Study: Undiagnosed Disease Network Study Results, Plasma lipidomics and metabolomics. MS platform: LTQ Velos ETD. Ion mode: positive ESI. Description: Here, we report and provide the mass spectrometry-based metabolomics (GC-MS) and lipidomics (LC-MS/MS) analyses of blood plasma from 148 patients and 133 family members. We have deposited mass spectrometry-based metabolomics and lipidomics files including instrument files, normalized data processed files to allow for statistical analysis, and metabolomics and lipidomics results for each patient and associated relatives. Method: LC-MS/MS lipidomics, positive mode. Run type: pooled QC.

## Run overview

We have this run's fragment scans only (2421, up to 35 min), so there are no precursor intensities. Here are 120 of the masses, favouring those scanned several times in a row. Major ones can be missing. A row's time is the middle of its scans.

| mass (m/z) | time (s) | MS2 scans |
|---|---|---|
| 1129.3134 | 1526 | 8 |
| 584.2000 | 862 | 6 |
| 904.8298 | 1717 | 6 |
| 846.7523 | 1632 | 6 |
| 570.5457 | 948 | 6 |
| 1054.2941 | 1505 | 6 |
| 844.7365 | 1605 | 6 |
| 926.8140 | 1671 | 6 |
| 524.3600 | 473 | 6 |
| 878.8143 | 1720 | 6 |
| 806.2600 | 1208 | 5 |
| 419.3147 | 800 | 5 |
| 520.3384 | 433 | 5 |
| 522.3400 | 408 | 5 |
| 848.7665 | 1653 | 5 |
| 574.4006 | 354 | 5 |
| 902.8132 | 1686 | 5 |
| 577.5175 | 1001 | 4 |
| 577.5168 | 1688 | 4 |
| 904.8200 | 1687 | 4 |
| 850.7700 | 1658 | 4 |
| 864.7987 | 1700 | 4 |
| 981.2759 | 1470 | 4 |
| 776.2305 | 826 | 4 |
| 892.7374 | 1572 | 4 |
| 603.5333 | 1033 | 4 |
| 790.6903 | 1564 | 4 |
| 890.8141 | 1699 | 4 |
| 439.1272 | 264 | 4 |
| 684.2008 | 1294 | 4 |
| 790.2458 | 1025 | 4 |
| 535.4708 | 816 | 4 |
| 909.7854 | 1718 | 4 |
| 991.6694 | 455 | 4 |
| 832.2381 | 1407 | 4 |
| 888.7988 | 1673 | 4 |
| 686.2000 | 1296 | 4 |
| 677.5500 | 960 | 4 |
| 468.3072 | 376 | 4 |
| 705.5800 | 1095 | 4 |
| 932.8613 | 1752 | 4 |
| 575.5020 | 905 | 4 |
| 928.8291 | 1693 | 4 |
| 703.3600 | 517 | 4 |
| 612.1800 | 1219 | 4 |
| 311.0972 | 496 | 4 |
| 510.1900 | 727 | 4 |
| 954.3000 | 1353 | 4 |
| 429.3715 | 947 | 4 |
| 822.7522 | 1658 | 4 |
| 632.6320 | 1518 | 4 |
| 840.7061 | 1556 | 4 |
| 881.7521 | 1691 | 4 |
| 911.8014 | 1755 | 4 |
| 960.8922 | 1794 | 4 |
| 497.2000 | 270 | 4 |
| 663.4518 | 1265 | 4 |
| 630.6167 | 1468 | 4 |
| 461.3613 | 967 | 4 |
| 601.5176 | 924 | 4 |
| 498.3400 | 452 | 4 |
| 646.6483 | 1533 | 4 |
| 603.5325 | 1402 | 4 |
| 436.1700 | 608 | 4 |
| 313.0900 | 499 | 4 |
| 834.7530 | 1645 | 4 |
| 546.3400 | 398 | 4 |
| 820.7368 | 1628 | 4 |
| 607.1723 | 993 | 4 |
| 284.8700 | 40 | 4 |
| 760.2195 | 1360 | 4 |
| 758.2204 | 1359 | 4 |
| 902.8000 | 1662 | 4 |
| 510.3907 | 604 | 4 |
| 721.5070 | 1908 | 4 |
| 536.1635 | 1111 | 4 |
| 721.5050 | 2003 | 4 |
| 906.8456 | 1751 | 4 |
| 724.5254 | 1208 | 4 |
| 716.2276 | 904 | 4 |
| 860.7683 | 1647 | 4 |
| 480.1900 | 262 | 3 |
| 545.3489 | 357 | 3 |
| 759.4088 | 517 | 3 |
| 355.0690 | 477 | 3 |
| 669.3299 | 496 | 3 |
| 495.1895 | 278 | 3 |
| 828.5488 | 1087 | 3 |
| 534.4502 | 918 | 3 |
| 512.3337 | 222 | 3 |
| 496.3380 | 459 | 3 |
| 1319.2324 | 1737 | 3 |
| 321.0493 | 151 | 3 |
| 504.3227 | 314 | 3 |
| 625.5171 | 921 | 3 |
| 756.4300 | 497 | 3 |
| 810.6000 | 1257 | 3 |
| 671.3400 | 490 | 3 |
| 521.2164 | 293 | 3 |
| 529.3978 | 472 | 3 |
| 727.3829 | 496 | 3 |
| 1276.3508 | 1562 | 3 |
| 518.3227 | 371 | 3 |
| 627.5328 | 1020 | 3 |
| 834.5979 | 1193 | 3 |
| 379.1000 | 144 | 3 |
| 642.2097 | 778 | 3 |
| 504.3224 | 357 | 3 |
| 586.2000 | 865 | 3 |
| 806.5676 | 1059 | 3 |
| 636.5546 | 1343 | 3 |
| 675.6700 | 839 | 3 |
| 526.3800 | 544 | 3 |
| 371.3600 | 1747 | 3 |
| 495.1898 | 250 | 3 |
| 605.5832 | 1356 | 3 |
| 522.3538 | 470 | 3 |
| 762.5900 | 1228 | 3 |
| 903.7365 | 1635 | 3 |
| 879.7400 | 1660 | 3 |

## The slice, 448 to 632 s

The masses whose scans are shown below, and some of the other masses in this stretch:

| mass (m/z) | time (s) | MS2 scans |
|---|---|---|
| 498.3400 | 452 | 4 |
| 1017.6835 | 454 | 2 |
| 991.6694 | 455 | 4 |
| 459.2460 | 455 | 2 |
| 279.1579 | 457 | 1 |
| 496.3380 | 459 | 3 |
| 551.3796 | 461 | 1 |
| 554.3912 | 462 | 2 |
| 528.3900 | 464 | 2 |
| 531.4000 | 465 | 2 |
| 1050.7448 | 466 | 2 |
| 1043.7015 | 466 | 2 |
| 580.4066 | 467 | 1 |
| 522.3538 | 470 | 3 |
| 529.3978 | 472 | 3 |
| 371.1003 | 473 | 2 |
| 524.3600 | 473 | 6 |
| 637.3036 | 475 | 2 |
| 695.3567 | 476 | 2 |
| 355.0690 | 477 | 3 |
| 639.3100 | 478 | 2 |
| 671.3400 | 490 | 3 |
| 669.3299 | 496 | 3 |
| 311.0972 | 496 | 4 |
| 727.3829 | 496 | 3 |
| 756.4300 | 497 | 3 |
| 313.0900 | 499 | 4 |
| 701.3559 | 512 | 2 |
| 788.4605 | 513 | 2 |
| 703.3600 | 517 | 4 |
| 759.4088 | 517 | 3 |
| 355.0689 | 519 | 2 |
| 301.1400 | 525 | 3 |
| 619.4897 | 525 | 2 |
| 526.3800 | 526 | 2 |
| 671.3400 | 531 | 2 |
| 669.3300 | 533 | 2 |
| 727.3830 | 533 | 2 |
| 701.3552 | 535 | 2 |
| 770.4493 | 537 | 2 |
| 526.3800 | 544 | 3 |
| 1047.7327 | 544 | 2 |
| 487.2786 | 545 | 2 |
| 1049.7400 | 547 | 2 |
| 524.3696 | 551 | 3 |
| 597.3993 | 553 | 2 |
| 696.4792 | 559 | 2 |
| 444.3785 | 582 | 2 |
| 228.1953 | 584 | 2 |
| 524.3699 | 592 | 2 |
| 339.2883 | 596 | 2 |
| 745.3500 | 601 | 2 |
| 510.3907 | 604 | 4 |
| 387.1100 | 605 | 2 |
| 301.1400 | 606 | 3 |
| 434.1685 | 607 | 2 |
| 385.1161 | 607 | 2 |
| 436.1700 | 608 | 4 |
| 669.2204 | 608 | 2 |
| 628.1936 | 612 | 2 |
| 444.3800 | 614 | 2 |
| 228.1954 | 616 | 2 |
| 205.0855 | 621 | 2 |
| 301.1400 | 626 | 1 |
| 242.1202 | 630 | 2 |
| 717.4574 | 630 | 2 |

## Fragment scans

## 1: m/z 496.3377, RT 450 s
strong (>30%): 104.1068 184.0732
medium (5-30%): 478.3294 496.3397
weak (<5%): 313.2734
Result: Lipid: LPC 16:0 (C24H50NO7P, [M+H]+).
Annotated peaks: 496.3397 precursor | 478.3294 C24H49NO6P+ loss of H2O | 313.2734 C19H37O3+ | 184.0732 C5H15NO4P+ | 104.1068 C5H14NO+

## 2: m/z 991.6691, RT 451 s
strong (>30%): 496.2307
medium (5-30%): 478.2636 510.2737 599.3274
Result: Appears at about the same time as scan 1, and the two masses fit one molecule, C24H50NO7P, as [M+H]+ there and [2M+H]+ here. That would make the ion C48H101N2O14P2+.
Annotated peaks: 510.2737 C23H46NO7P2+

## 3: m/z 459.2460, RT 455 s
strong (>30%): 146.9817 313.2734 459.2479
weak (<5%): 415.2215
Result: [M+Na]+ of C21H41O7P; a weak lead is C=COP(=O)(O)OCC(O)COC(=O)CCCCCCCCCCCCCCC or something close to it. (p = 0.51). Likely class: Glycerophospholipids.
Structure candidates for C21H41O7P [M+Na]+, most likely first: C=COP(=O)(O)OCC(O)COC(=O)CCCCCCCCCCCCCCC, p=0.25 | CCCCCCCCCCCCCCCC(=O)OCC(O)COP1(=O)OCCO1 (in silico), p=0.10 | none of these, p=0.65
Annotated peaks: 459.2479 precursor | 415.2215 C19H37NaO6P+ loss of C2H4O | 313.2734 C19H37O3+ | 146.9817 C2H5NaO4P+

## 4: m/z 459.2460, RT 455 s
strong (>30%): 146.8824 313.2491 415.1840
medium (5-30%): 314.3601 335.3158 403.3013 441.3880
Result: Likely formula C21H41O7P ([M+Na]+, ion C21H41NaO7P+). (p = 0.72). Likely class: Glycerophospholipids. A better scan would help confirm this.
Structure candidates for C21H41O7P [M+Na]+, most likely first: C=COP(=O)(O)OCC(O)COC(=O)CCCCCCCCCCCCCCC, p=0.18 | CCCCCCCCCCCCCCCC(=O)OCC(O)COP1(=O)OCCO1 (in silico), p=0.07 | none of these, p=0.75
Annotated peaks: 415.1840 C18H33NaO7P+ loss of C3H8

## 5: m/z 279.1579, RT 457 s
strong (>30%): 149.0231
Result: [M+H]+ of C16H22O4; a weak lead is Dibutyl phthalate, CCCCOC(=O)c1ccccc1C(=O)OCCCC or something close to it. (p = 0.52). Likely class: Benzene and substituted derivatives.
Annotated peaks: 149.0231 C8H5O3+

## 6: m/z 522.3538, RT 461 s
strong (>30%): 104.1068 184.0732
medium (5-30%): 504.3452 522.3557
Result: LPC 18:1, C26H52NO7P, [M+H]+; lysophosphatidylcholine by its class-specific fragments.
Annotated peaks: 522.3557 precursor | 504.3452 C26H51NO6P+ loss of H2O | 184.0732 C5H15NO4P+ | 104.1068 C5H14NO+

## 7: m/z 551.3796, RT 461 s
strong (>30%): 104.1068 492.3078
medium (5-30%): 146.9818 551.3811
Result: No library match. No confident formula. Mass differences fit C3H9N to 492.3078. Low-mass fragments fit 104.1068 C5H14NO+. Commonly read as 104.1068 (choline), though other structures fit.

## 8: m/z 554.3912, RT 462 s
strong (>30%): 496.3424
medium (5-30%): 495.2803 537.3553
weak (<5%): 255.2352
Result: Best ion formula, uncertain: C26H57N3O7P+. A better scan would help confirm this.

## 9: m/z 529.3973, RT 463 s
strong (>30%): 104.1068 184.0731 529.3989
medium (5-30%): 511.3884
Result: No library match. Formula candidates: C32H53N2O4+ 0.62. The first would be C32H52N2O4 as [M+H]+. If C32H53N2O4+: fragments: 511.3884 C32H51N2O3+, 104.1068 C5H14NO+. Mass differences fit H2O to 511.3884.

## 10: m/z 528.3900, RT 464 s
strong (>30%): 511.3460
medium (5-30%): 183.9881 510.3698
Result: Best ion formula, uncertain: C29H54NO7+. A better scan would help confirm this.

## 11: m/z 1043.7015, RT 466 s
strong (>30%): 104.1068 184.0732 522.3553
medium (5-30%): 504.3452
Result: Elutes with scan 6, and together they fit one molecule, C26H52NO7P, as [M+H]+ there and [2M+H]+ here. So this ion is probably C52H105N2O14P2+.
Annotated peaks: 184.0732 C5H15NO4P+ | 104.1068 C5H14NO+

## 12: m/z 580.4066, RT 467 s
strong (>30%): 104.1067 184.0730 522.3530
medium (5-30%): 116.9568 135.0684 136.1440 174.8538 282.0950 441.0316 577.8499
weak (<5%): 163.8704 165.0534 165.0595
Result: Best ion formula, uncertain: C28H59N3O7P+. (p = 0.74).
Annotated peaks: 522.3530 C26H53NO7P+ loss of C2H6N2 | 184.0730 C5H15NO4P+ | 104.1067 C5H14NO+

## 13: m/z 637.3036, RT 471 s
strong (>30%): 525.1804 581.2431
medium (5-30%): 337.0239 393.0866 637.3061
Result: Best ion formula, uncertain: C33H51O8P2+. This ion alone may not settle the call. (p = 0.65).
Annotated peaks: 637.3061 precursor | 581.2431 C29H43O8P2+ loss of C4H8 | 525.1804 C25H35O8P2+ | 393.0866 C15H23O8P2+ | 337.0239 C11H15O8P2+

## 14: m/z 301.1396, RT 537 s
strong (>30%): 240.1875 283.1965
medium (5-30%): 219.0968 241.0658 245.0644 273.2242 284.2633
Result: Best ion formula, uncertain: C16H22NaO4+. A better scan would help confirm this.

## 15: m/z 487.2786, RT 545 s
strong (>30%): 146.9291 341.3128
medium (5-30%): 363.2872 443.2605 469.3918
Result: Best ion formula, uncertain: C23H45NaO7P+. A better scan would help confirm this.

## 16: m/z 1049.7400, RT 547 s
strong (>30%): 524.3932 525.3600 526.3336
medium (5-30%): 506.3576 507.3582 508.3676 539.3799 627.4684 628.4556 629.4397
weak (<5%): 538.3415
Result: Best ion formula, uncertain: C52H109N2O14P2+. The selected precursor is its M+2 isotope peak.

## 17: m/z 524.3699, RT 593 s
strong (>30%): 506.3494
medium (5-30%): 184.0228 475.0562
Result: Best ion formula, uncertain: C26H55NO7P+. Much of the strong signal is not assigned to this ion.

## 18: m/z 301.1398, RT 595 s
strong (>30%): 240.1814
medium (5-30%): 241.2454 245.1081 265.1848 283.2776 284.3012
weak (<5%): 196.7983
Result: Best ion formula, uncertain: C16H22NaO4+. A better scan would help confirm this.

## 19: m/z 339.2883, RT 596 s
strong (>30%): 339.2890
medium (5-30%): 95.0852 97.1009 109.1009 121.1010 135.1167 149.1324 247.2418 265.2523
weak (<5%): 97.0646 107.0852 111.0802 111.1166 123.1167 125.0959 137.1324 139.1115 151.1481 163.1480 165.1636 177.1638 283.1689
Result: Likely formula C21H40O4 ([M+H-H2O]+, ion C21H39O3+). (p = 0.84).
Annotated peaks: 339.2890 precursor | 265.2523 C18H33O+ loss of C3H6O2 | 247.2418 C18H31+ loss of C3H8O3 | 177.1638 C13H21+ | 165.1636 C12H21+ | 163.1480 C12H19+ | 151.1481 C11H19+ | 149.1324 C11H17+ | 139.1115 C9H15O+ | 137.1324 C10H17+ | 135.1167 C10H15+ | 125.0959 C8H13O+ | 123.1167 C9H15+ | 121.1010 C9H13+ | 111.1166 C8H15+ | 111.0802 C7H11O+ | 109.1009 C8H13+ | 107.0852 C8H11+ | 97.1009 C7H13+ | 97.0646 C6H9O+ | 95.0852 C7H11+

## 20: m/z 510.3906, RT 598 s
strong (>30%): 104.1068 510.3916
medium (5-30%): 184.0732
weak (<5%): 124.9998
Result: Probably LPC O-18:0, C26H56NO6P, as [M+H]+. (p = 0.76).
Annotated peaks: 510.3916 precursor | 184.0732 C5H15NO4P+ | 124.9998 C2H6O4P+ | 104.1068 C5H14NO+

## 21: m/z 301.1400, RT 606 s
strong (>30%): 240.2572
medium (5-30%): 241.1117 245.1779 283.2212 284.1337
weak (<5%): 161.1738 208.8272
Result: Ion formula C16H22NaO4+; adduct and structure open. This ion alone may not settle the call.

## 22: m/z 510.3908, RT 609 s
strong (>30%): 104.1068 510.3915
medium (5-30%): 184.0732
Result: Probably LPC O-18:0, C26H56NO6P, as [M+H]+. (p = 0.75).
Annotated peaks: 510.3915 precursor | 184.0732 C5H15NO4P+ | 104.1068 C5H14NO+

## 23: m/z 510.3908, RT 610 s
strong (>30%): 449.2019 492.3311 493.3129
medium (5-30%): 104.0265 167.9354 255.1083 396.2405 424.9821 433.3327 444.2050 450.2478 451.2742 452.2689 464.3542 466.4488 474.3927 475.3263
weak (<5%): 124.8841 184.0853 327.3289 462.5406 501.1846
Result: Best ion formula, uncertain: C26H57NO6P+. Much of the strong signal is not assigned to this ion.

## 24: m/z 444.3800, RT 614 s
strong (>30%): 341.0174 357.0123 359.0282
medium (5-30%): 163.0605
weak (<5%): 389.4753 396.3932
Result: Likely siloxane background ion. (p = 0.95)

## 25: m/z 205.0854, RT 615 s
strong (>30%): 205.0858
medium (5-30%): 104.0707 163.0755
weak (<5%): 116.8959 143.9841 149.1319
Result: Best ion formula, uncertain: C12H13O3+. A better scan would help confirm this.

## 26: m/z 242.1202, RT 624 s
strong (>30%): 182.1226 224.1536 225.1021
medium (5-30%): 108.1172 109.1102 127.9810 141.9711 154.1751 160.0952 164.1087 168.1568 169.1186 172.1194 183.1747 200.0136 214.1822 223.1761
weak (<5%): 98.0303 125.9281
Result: Best ion formula, uncertain: C12H20NO2S+. A better scan would help confirm this. Much of the strong signal is not assigned to this ion.

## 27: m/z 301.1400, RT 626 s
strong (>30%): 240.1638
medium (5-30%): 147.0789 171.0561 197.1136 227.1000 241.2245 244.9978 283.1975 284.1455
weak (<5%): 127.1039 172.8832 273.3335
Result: Ion formula C16H22NaO4+; adduct and structure open. This ion alone may not settle the call.

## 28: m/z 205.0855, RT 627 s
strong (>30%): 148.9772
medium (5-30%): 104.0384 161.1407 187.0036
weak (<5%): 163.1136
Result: Best ion formula, uncertain: C12H13O3+. A better scan would help confirm this. Much of the strong signal is not assigned to this ion.

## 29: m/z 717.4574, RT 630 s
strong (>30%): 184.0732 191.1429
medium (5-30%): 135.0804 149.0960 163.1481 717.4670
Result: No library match. Formula candidates: C40H66N2O7P+ 0.14. Low-mass fragments fit 163.1481 C12H19+, 149.0960 C10H13O+, 135.0804 C9H11O+.

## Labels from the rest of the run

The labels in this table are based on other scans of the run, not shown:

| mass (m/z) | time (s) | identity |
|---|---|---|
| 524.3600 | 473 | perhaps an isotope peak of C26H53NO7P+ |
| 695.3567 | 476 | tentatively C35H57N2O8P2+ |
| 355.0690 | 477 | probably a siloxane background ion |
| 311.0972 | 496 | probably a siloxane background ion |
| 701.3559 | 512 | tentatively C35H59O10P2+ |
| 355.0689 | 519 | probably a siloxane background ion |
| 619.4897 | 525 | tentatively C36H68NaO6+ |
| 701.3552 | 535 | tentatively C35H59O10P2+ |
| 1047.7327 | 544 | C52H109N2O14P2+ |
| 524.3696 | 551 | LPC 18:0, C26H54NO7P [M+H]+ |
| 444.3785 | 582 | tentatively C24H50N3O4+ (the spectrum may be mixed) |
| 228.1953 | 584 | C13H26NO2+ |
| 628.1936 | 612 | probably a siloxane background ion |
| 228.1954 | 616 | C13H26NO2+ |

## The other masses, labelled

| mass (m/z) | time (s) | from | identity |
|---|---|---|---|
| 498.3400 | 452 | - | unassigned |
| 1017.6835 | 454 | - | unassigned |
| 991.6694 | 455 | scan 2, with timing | probably [2M+H]+ of the molecule that gives 496.3380 (LPC 16:0) |
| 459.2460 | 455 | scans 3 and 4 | tentatively C=COP(=O)(O)OCC(O)COC(=O)CCCCCCCCCCCCCCC or an isomer, C21H41O7P [M+Na]+ |
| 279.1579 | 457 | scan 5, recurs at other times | tentatively Dibutyl phthalate or an isomer, C16H22O4 [M+H]+, usually a lab contaminant (perhaps background, or a peak's tail) |
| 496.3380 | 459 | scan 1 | LPC 16:0, C24H50NO7P [M+H]+ |
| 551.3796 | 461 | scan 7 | unassigned |
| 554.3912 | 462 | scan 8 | tentatively C26H57N3O7P+ |
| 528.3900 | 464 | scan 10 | tentatively C29H54NO7+ |
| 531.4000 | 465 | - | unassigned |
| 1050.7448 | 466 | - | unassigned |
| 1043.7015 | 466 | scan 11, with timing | probably [2M+H]+ of the molecule that gives 522.3538 (LPC 18:1) |
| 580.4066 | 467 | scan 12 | tentatively C28H59N3O7P+ |
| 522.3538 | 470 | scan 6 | LPC 18:1, C26H52NO7P [M+H]+ |
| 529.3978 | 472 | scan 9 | unassigned |
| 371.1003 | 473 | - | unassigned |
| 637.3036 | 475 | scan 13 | tentatively C33H51O8P2+ |
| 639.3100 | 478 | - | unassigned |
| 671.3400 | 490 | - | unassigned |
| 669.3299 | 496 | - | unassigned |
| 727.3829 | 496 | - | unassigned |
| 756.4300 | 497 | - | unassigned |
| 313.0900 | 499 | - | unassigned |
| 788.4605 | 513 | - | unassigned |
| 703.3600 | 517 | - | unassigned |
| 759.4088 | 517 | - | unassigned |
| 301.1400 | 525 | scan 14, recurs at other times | tentatively C16H22NaO4+ (perhaps background, or a peak's tail) |
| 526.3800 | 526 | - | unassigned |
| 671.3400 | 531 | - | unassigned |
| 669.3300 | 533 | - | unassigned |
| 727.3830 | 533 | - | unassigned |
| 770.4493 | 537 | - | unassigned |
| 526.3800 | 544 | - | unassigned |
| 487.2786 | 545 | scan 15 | tentatively C23H45NaO7P+ |
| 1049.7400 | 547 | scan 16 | perhaps an isotope peak of C52H109N2O14P2+ |
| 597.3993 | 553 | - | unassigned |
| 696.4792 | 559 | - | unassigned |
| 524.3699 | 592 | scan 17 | tentatively C26H55NO7P+ (the spectrum may be mixed) |
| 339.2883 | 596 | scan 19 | probably C21H40O4 [M+H-H2O]+ |
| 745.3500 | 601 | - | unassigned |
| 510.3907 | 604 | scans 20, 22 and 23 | likely LPC O-18:0, C26H56NO6P [M+H]+ |
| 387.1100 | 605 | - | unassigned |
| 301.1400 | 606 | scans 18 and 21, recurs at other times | tentatively C16H22NaO4+ (perhaps background, or a peak's tail) |
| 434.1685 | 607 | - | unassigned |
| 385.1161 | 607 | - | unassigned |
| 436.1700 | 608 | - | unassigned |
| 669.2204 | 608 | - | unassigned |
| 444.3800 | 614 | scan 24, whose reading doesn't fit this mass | unassigned |
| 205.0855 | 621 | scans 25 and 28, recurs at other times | tentatively C12H13O3+ (perhaps background, or a peak's tail) |
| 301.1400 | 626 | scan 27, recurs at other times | probably C16H22NaO4+ (perhaps background, or a peak's tail) |
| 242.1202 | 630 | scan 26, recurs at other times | tentatively C12H20NO2S+ (the spectrum may be mixed) (perhaps background, or a peak's tail) |
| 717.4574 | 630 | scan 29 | unassigned |

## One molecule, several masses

- At 459 s, 2 masses probably come from one molecule, LPC 16:0 (C24H50NO7P): 496.3380 [M+H]+ and 991.6694 [2M+H]+.
- At 470 s, 2 masses probably come from one molecule, LPC 18:1 (C26H52NO7P): 522.3538 [M+H]+ and 1043.7015 [2M+H]+.